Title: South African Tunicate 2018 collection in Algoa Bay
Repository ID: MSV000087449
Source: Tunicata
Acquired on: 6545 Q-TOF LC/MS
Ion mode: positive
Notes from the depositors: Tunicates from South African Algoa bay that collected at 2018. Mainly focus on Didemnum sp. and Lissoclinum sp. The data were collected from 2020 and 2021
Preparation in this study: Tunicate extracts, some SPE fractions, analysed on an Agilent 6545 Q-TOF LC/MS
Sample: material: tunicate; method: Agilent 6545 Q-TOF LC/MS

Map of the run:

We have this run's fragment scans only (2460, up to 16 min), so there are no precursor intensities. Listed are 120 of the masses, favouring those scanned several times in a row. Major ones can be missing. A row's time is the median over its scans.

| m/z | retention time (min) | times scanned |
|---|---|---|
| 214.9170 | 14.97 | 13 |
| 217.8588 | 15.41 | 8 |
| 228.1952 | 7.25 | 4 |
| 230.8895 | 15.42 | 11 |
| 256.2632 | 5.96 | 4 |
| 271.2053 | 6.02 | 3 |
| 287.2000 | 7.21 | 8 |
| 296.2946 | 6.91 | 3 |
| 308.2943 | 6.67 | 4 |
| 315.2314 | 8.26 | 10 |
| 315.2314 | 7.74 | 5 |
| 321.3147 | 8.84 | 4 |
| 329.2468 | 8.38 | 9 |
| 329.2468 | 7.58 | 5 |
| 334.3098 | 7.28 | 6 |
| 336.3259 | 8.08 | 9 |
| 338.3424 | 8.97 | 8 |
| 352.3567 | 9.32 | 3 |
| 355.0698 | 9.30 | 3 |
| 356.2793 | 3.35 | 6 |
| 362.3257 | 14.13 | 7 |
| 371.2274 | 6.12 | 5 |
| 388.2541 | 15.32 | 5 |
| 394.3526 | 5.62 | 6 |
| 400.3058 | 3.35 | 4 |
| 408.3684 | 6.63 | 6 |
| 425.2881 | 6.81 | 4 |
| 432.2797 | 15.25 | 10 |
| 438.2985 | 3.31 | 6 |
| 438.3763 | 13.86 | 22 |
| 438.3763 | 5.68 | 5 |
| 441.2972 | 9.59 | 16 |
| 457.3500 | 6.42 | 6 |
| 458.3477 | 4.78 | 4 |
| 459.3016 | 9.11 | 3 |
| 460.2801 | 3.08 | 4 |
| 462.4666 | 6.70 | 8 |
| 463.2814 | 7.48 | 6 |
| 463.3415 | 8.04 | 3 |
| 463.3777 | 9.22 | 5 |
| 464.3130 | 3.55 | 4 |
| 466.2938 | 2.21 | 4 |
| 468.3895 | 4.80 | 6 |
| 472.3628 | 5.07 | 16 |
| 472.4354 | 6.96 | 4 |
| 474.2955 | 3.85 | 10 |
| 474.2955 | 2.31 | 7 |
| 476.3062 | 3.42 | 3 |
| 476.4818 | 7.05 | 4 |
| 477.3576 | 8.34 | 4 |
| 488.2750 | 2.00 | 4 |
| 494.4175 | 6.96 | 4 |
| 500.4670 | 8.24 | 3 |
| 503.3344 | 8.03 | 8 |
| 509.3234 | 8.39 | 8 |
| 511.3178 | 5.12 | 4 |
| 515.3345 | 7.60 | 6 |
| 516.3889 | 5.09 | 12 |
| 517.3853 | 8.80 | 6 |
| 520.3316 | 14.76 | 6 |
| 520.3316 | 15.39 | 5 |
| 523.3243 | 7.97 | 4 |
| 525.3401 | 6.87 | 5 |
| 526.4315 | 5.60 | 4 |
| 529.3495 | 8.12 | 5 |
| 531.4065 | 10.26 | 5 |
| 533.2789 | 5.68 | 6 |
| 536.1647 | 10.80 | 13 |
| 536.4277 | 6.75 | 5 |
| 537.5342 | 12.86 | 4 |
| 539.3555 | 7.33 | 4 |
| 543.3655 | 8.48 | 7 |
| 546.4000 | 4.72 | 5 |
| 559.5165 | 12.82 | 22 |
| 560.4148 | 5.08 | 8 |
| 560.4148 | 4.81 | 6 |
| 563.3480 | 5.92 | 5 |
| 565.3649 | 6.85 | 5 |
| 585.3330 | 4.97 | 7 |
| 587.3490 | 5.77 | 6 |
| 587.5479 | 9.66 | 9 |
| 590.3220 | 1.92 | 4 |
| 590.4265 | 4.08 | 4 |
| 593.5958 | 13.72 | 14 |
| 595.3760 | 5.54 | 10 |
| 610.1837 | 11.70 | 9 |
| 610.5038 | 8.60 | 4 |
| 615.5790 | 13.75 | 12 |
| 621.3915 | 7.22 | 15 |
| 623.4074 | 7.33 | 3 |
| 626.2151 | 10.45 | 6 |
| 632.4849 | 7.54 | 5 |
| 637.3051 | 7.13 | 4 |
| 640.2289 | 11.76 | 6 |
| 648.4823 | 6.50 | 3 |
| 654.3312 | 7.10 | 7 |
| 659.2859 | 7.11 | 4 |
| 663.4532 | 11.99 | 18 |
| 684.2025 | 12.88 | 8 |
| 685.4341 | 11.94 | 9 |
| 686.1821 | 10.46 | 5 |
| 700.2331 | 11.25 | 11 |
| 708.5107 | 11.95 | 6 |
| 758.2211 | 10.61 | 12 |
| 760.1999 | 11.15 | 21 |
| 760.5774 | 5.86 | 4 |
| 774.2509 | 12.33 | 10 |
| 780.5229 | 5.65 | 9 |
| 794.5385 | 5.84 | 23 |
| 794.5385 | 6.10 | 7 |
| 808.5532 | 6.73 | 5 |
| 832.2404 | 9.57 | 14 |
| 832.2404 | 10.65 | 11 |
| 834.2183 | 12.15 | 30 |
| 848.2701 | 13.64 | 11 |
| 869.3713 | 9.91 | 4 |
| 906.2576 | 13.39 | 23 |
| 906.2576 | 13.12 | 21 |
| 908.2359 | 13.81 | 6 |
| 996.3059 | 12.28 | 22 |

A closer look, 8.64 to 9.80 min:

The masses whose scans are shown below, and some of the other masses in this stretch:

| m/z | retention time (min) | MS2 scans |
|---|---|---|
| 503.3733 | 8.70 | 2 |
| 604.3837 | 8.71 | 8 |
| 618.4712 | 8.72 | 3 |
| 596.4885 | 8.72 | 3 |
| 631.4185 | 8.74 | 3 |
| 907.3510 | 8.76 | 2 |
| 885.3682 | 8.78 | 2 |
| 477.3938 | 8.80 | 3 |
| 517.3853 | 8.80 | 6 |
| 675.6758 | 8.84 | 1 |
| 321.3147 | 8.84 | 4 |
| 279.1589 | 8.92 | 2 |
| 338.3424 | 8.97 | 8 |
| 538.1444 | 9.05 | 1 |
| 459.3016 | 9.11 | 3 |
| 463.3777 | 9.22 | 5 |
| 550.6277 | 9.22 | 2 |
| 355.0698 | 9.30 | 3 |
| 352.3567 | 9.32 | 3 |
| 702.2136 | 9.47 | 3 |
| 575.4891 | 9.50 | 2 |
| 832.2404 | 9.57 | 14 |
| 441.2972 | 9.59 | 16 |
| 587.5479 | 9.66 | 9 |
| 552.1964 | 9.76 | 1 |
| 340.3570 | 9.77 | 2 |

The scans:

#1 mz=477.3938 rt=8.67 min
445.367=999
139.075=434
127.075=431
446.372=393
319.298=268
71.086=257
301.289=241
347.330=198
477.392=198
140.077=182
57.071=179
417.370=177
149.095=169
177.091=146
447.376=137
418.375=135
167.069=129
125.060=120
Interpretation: Ion formula probably C30H53O4+. (p = 0.88).
Annotated peaks: m/z 477.392 C30H53O4+ (precursor); m/z 445.367 C29H49O3+ (CH4O lost); m/z 417.370 C28H49O2+ (C2H4O2 lost); m/z 347.330 C24H43O+; m/z 319.298 C22H39O+; m/z 301.289 C22H37+; m/z 177.091 C11H13O2+; m/z 139.075 C8H11O2+; m/z 127.075 C7H11O2+; m/z 125.060 C7H9O2+; m/z 71.086 C5H11+; m/z 57.071 C4H9+

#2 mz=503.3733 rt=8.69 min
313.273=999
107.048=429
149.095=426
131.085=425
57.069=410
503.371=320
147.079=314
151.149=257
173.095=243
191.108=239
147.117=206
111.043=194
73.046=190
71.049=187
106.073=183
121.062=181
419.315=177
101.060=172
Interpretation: Ion formula probably C31H51O5+. (p = 0.60).
Annotated peaks: m/z 503.371 C31H51O5+ (precursor); m/z 419.315 C26H43O4+ (C5H8O lost); m/z 313.273 C19H37O3+; m/z 173.095 C12H13O+; m/z 151.149 C11H19+; m/z 149.095 C10H13O+; m/z 147.117 C11H15+; m/z 131.085 C10H11+; m/z 111.043 C6H7O2+; m/z 101.060 C5H9O2+; m/z 71.049 C4H7O+; m/z 57.069 C4H9+

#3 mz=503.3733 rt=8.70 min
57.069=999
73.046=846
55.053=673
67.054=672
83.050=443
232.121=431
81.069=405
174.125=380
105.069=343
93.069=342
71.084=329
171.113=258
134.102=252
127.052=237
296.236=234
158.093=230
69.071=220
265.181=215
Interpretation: Ion formula probably C31H51O5+.

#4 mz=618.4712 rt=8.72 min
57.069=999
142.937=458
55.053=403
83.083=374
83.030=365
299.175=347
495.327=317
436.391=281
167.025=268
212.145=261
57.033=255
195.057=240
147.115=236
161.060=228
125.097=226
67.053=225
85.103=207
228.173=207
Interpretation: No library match. Formula: undetermined. Small ions: 57.069 C4H9+, 57.033 C3H5O+.

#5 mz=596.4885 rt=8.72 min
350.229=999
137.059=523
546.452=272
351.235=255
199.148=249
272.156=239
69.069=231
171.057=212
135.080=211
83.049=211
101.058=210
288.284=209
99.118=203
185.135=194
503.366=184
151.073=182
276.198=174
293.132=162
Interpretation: Ion formula probably C35H66NO6+.

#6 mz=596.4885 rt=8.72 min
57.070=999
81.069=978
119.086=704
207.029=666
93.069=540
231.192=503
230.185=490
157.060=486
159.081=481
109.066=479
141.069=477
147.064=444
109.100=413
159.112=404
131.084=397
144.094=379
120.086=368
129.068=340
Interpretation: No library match. Formula: undetermined. Small ions: 157.060 C6H9N2O3+, 141.069 C11H9+, 119.086 C9H11+, 93.069 C7H9+, 81.069 C6H9+, 57.070 C4H9+.

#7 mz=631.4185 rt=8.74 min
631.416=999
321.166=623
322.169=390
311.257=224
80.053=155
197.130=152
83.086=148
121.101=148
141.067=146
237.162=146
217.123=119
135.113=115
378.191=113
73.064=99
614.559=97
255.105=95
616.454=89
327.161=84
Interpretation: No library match. Formula: undetermined. Small ions: 121.101 C9H13+, 83.086 C6H11+.

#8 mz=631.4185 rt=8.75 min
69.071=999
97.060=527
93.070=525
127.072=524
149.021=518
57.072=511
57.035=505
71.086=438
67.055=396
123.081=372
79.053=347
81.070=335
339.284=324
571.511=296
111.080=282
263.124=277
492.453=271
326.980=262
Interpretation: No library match. Formula: undetermined. Small ions: 123.081 C8H11O+, 93.070 C7H9+, 81.070 C6H9+, 71.086 C5H11+.

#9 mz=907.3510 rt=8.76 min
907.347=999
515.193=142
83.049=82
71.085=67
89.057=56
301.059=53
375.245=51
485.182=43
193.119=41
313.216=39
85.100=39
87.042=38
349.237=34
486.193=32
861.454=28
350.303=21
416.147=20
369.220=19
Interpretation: [M+Na]+ of C53H58O8P2; best candidate, uncertain: CC(C)(c1ccccc1)c1ccc(OP2(=O)OCC3(CO2)COP(=O)(Oc2ccc(C(C)(C)c4ccccc4)cc2C(C)(C)c2ccccc2)OC3)c(C(C)(C)c2ccccc2)c1. This ion alone may not settle the call. (p = 0.61).
Annotated peaks: m/z 907.347 C53H58NaO8P2+ (precursor); m/z 313.216 C21H29O2+; m/z 193.119 C10H18NaO2+; m/z 85.100 C6H13+; m/z 83.049 C5H7O+; m/z 71.085 C5H11+

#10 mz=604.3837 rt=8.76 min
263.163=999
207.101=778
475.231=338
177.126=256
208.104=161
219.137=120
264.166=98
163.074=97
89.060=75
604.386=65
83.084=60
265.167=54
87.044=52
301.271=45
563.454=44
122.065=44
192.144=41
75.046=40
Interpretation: Likely Cc1cc(CCC(=O)OCCOCCOCCOC(=O)CCc2cc(C)c(O)c(C(C)(C)C)c2)cc(C(C)(C)C)c1O (C34H50O8, [M+NH4]+). (p = 0.71). Class: Benzene and substituted derivatives.
Annotated peaks: m/z 604.386 C34H54NO8+ (precursor); m/z 475.231 C26H35O8+; m/z 263.163 C16H23O3+; m/z 219.137 C14H19O2+; m/z 207.101 C12H15O3+; m/z 87.044 C4H7O2+
Structure candidates for C34H50O8 [M+NH4]+, most likely first: Cc1cc(CCC(=O)OCCOCCOCCOC(=O)CCc2cc(C)c(O)c(C(C)(C)C)c2)cc(C(C)(C)C)c1O 0.71; Cc1cc(O)c(C(C)(C)C)cc1CCC(=O)OCCOCCOCCOC(=O)CCc1cc(C(C)(C)C)c(O)cc1C 0.05; none of these 0.24

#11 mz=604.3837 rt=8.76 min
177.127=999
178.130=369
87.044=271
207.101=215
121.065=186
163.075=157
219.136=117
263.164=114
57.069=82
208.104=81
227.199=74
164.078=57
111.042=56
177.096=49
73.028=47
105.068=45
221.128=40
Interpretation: Likely Cc1cc(CCC(=O)OCCOCCOCCOC(=O)CCc2cc(C)c(O)c(C(C)(C)C)c2)cc(C(C)(C)C)c1O (C34H50O8, [M+NH4]+). (p = 0.81). Class: Benzene and substituted derivatives.
Annotated peaks: m/z 263.164 C16H23O3+; m/z 227.199 C14H27O2+; m/z 207.101 C12H15O3+; m/z 177.127 C12H17O+; m/z 163.075 C10H11O2+; m/z 121.065 C8H9O+; m/z 87.044 C4H7O2+; m/z 73.028 C3H5O2+; m/z 57.069 C4H9+
Structure candidates for C34H50O8 [M+NH4]+, most likely first: Cc1cc(CCC(=O)OCCOCCOCCOC(=O)CCc2cc(C)c(O)c(C(C)(C)C)c2)cc(C(C)(C)C)c1O 0.81; none of these 0.19

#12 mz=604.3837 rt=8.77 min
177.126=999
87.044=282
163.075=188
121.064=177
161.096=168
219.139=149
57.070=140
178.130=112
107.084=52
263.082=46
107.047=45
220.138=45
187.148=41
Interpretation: Likely Cc1cc(CCC(=O)OCCOCCOCCOC(=O)CCc2cc(C)c(O)c(C(C)(C)C)c2)cc(C(C)(C)C)c1O (C34H50O8, [M+NH4]+). (p = 0.70). Class: Benzene and substituted derivatives.
Annotated peaks: m/z 219.139 C14H19O2+; m/z 187.148 C14H19+; m/z 177.126 C12H17O+; m/z 163.075 C10H11O2+; m/z 161.096 C11H13O+; m/z 121.064 C8H9O+; m/z 87.044 C4H7O2+; m/z 57.070 C4H9+
Structure candidates for C34H50O8 [M+NH4]+, most likely first: Cc1cc(CCC(=O)OCCOCCOCCOC(=O)CCc2cc(C)c(O)c(C(C)(C)C)c2)cc(C(C)(C)C)c1O 0.70; Cc1cc(CCC(=O)OCCOCCOCCOC(=O)CCc2cc(C)c(O)c(C(C)(C)C)c2)cc(CC(C)C)c1O 0.03; none of these 0.27

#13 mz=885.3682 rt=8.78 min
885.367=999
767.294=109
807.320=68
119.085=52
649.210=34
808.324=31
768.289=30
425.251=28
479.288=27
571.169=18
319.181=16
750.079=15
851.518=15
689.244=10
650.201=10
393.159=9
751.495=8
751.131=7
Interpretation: Appears at about the same time as scan 9, and the two masses fit one molecule, C53H58O8P2, as [M+Na]+ there and [M+H]+ here. [M+H]+ of C53H58O8P2; best candidate, uncertain: CC(C)(c1ccccc1)c1ccc(OP2(=O)OCC3(CO2)COP(=O)(Oc2ccc(C(C)(C)c4ccccc4)cc2C(C)(C)c2ccccc2)OC3)c(C(C)(C)c2ccccc2)c1. This scan alone may not settle the call. (p = 0.64).
Annotated peaks: m/z 885.367 C53H59O8P2+ (precursor); m/z 807.320 C47H53O8P2+ (C6H6 lost); m/z 768.289 C51H46O3P2+•; m/z 767.294 C51H44O5P+; m/z 571.169 C36H28O5P+; m/z 119.085 C9H11+
Structure candidates for C53H58O8P2 [M+H]+, most likely first: CC(C)(c1ccccc1)c1ccc(OP2(=O)OCC3(CO2)COP(=O)(Oc2ccc(C(C)(C)c4ccccc4)cc2C(C)(C)c2ccccc2)OC3)c(C(C)(C)c2ccccc2)c1 0.64; none of these 0.36

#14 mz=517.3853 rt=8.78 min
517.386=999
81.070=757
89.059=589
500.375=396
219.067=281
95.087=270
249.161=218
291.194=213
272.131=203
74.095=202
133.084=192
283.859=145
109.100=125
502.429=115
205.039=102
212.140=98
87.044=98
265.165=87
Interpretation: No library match. Formula: undetermined. Small ions: 89.059 C4H9O2+, 87.044 C4H7O2+, 81.070 C6H9+. Possible markers: 89.059 (polyethylene glycol unit).

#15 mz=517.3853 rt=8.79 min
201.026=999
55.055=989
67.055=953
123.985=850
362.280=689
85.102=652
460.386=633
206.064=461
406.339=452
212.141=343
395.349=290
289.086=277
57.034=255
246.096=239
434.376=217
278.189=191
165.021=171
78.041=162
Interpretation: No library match. Formula: undetermined. Small ions: 85.102 C6H13+, 67.055 C5H7+, 55.055 C4H7+.

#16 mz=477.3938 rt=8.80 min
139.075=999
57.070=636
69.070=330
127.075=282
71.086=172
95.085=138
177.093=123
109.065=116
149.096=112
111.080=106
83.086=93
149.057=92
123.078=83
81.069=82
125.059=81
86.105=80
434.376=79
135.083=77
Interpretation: Ion formula probably C30H53O4+. (p = 0.89).
Annotated peaks: m/z 149.096 C10H13O+; m/z 139.075 C8H11O2+; m/z 127.075 C7H11O2+; m/z 125.059 C7H9O2+; m/z 111.080 C7H11O+; m/z 109.065 C7H9O+; m/z 95.085 C7H11+; m/z 83.086 C6H11+; m/z 81.069 C6H9+; m/z 71.086 C5H11+; m/z 69.070 C5H9+; m/z 57.070 C4H9+

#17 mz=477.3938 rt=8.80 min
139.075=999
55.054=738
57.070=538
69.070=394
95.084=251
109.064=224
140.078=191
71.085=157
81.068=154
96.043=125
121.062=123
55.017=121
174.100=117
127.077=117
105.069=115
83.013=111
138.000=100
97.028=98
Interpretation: The ion is C30H53O4+. (p = 0.92).
Annotated peaks: m/z 139.075 C8H11O2+; m/z 109.064 C7H9O+; m/z 105.069 C8H9+; m/z 97.028 C5H5O2+; m/z 83.013 C4H3O2+; m/z 71.085 C5H11+; m/z 69.070 C5H9+; m/z 57.070 C4H9+; m/z 55.054 C4H7+; m/z 55.017 C3H3O+

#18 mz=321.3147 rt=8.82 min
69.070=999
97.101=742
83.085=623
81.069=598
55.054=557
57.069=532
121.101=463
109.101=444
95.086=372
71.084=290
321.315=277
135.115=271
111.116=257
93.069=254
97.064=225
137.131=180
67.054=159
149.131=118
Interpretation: The ion is C22H41O+. (p = 1.00). Class: Fatty Acyls. May be an in-source fragment.
Annotated peaks: m/z 321.315 C22H41O+ (precursor); m/z 121.101 C9H13+; m/z 111.116 C8H15+; m/z 109.101 C8H13+; m/z 97.101 C7H13+; m/z 95.086 C7H11+; m/z 93.069 C7H9+; m/z 83.085 C6H11+; m/z 81.069 C6H9+; m/z 69.070 C5H9+; m/z 67.054 C5H7+; m/z 57.069 C4H9+; m/z 55.054 C4H7+

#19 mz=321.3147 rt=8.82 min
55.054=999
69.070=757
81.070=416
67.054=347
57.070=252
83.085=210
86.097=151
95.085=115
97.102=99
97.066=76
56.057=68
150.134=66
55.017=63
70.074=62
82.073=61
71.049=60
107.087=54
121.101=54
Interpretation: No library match. Formula: undetermined. Small ions: 121.101 C9H13+, 97.102 C7H13+, 95.085 C7H11+, 86.097 C5H12N+, 83.085 C6H11+, 81.070 C6H9+, 71.049 C4H7O+, 69.070 C5H9+, 67.054 C5H7+, 57.070 C4H9+, 55.054 C4H7+, 55.017 C3H3O+. Possible markers: 86.097 (leucine or isoleucine immonium).

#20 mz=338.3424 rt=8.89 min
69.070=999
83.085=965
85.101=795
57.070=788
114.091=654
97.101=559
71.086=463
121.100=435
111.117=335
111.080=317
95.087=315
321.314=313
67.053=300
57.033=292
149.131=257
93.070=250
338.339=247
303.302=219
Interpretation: The ion is C22H44NO+. May be an in-source fragment. (p = 1.00).
Annotated peaks: m/z 338.339 C22H44NO+ (precursor); m/z 321.314 C22H41O+ (NH3 lost); m/z 114.091 C6H12NO+; m/z 111.117 C8H15+; m/z 111.080 C7H11O+; m/z 97.101 C7H13+; m/z 93.070 C7H9+; m/z 85.101 C6H13+; m/z 83.085 C6H11+; m/z 71.086 C5H11+; m/z 69.070 C5H9+; m/z 57.070 C4H9+; m/z 57.033 C3H5O+

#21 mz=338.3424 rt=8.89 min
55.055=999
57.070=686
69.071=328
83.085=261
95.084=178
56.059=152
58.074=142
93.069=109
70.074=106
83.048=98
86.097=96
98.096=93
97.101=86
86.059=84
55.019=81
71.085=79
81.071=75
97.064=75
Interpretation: The ion is C22H44NO+. (p = 1.00). Class: Fatty Acyls. May be an in-source fragment.
Annotated peaks: m/z 98.096 C6H12N+; m/z 97.101 C7H13+; m/z 97.064 C6H9O+; m/z 95.084 C7H11+; m/z 86.097 C5H12N+; m/z 86.059 C4H8NO+; m/z 83.085 C6H11+; m/z 83.048 C5H7O+; m/z 81.071 C6H9+; m/z 71.085 C5H11+; m/z 69.071 C5H9+; m/z 57.070 C4H9+; m/z 55.055 C4H7+

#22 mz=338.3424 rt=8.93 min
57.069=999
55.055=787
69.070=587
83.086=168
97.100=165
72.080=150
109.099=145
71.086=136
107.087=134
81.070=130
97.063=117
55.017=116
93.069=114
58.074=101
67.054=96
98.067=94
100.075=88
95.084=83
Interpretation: Ion C22H44NO+, likely [M+H]+ of C22H43NO; structure open. (p = 0.93). Class: Fatty Acyls.
Annotated peaks: m/z 100.075 C5H10NO+; m/z 97.100 C7H13+; m/z 83.086 C6H11+; m/z 81.070 C6H9+; m/z 72.080 C4H10N+; m/z 71.086 C5H11+; m/z 69.070 C5H9+; m/z 67.054 C5H7+; m/z 57.069 C4H9+; m/z 55.055 C4H7+; m/z 55.017 C3H3O+

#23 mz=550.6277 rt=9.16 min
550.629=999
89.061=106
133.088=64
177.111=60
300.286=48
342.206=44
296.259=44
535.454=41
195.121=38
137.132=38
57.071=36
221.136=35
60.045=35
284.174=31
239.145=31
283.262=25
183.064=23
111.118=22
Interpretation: Ion formula probably C38H80N+.

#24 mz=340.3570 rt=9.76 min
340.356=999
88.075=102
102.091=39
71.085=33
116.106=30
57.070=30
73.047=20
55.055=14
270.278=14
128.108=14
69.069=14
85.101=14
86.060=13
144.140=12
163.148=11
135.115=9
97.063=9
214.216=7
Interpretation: Ion C22H46NO+, likely [M+H]+ of C22H45NO; structure open. (p = 0.97).
Annotated peaks: m/z 340.356 C22H46NO+ (precursor); m/z 270.278 C17H36NO+ (C5H10 lost); m/z 214.216 C13H28NO+; m/z 163.148 C12H19+; m/z 102.091 C5H12NO+; m/z 88.075 C4H10NO+; m/z 86.060 C4H8NO+; m/z 85.101 C6H13+; m/z 71.085 C5H11+; m/z 57.070 C4H9+; m/z 55.055 C4H7+
Structure candidates for C22H45NO [M+H]+, most likely first: Docosanamide, CCCCCCCCCCCCCCCCCCCCCC(N)=O 0.49; amylamine-C17:0, CCCCCCCCCCCCCCCCC(=O)NCCCCC 0.11; 4-octadecylmorpholine, CCCCCCCCCCCCCCCCCCN1CCOCC1 0.05; none of these 0.35

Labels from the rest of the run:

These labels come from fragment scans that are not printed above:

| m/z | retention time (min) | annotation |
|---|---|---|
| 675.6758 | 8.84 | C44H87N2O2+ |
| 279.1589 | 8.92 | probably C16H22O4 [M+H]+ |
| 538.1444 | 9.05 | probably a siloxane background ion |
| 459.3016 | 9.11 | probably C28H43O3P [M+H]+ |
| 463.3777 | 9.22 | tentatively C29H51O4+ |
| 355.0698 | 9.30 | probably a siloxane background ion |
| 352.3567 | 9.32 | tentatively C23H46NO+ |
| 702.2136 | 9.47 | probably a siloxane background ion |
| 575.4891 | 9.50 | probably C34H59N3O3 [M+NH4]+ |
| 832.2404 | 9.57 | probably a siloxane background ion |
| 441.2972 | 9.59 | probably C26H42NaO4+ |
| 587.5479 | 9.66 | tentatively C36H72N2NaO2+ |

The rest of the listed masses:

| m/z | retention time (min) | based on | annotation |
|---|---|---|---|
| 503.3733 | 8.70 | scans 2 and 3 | tentatively C31H51O5+ |
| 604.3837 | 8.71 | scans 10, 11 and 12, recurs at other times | likely Cc1cc(CCC(=O)OCCOCCOCCOC(=O)CCc2cc(C)c(O)c(C(C)(C)C)c2)cc(C(C)(C)C)c1O, C34H50O8 [M+NH4]+, usually a lab contaminant (perhaps background, or a peak's tail) |
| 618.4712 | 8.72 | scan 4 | unknown |
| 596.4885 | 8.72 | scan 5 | tentatively C35H66NO6+ |
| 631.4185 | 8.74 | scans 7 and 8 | unknown |
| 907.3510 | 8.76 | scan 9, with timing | probably [M+Na]+ of the molecule that gives 885.3682 (C53H58O8P2), usually a lab contaminant |
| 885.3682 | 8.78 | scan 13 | tentatively CC(C)(c1ccccc1)c1ccc(OP2(=O)OCC3(CO2)COP(=O)(Oc2ccc(C(C)(C)c4ccccc4)cc2C(C)(C)c2ccccc2)OC3)c(C(C)(C)c2ccccc2)c1, C53H58O8P2 [M+H]+, usually a lab contaminant |
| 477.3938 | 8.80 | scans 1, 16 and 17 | tentatively C30H53O4+ |
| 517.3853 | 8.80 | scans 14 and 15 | unknown |
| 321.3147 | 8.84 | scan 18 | C22H41O+ |
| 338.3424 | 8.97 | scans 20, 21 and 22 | probably C22H43NO [M+H]+ |
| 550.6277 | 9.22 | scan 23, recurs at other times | tentatively C38H80N+ (perhaps background, or a peak's tail) |
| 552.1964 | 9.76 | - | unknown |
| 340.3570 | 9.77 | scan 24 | probably C22H45NO [M+H]+ |

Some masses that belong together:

- At 8.78 min, 2 masses probably come from one molecule, tentatively CC(C)(c1ccccc1)c1ccc(OP2(=O)OCC3(CO2)COP(=O)(Oc2ccc(C(C)(C)c4ccccc4)cc2C(C)(C)c2ccccc2)OC3)c(C(C)(C)c2ccccc2)c1 (C53H58O8P2), usually a lab contaminant: 885.3682 [M+H]+ and 907.3510 [M+Na]+.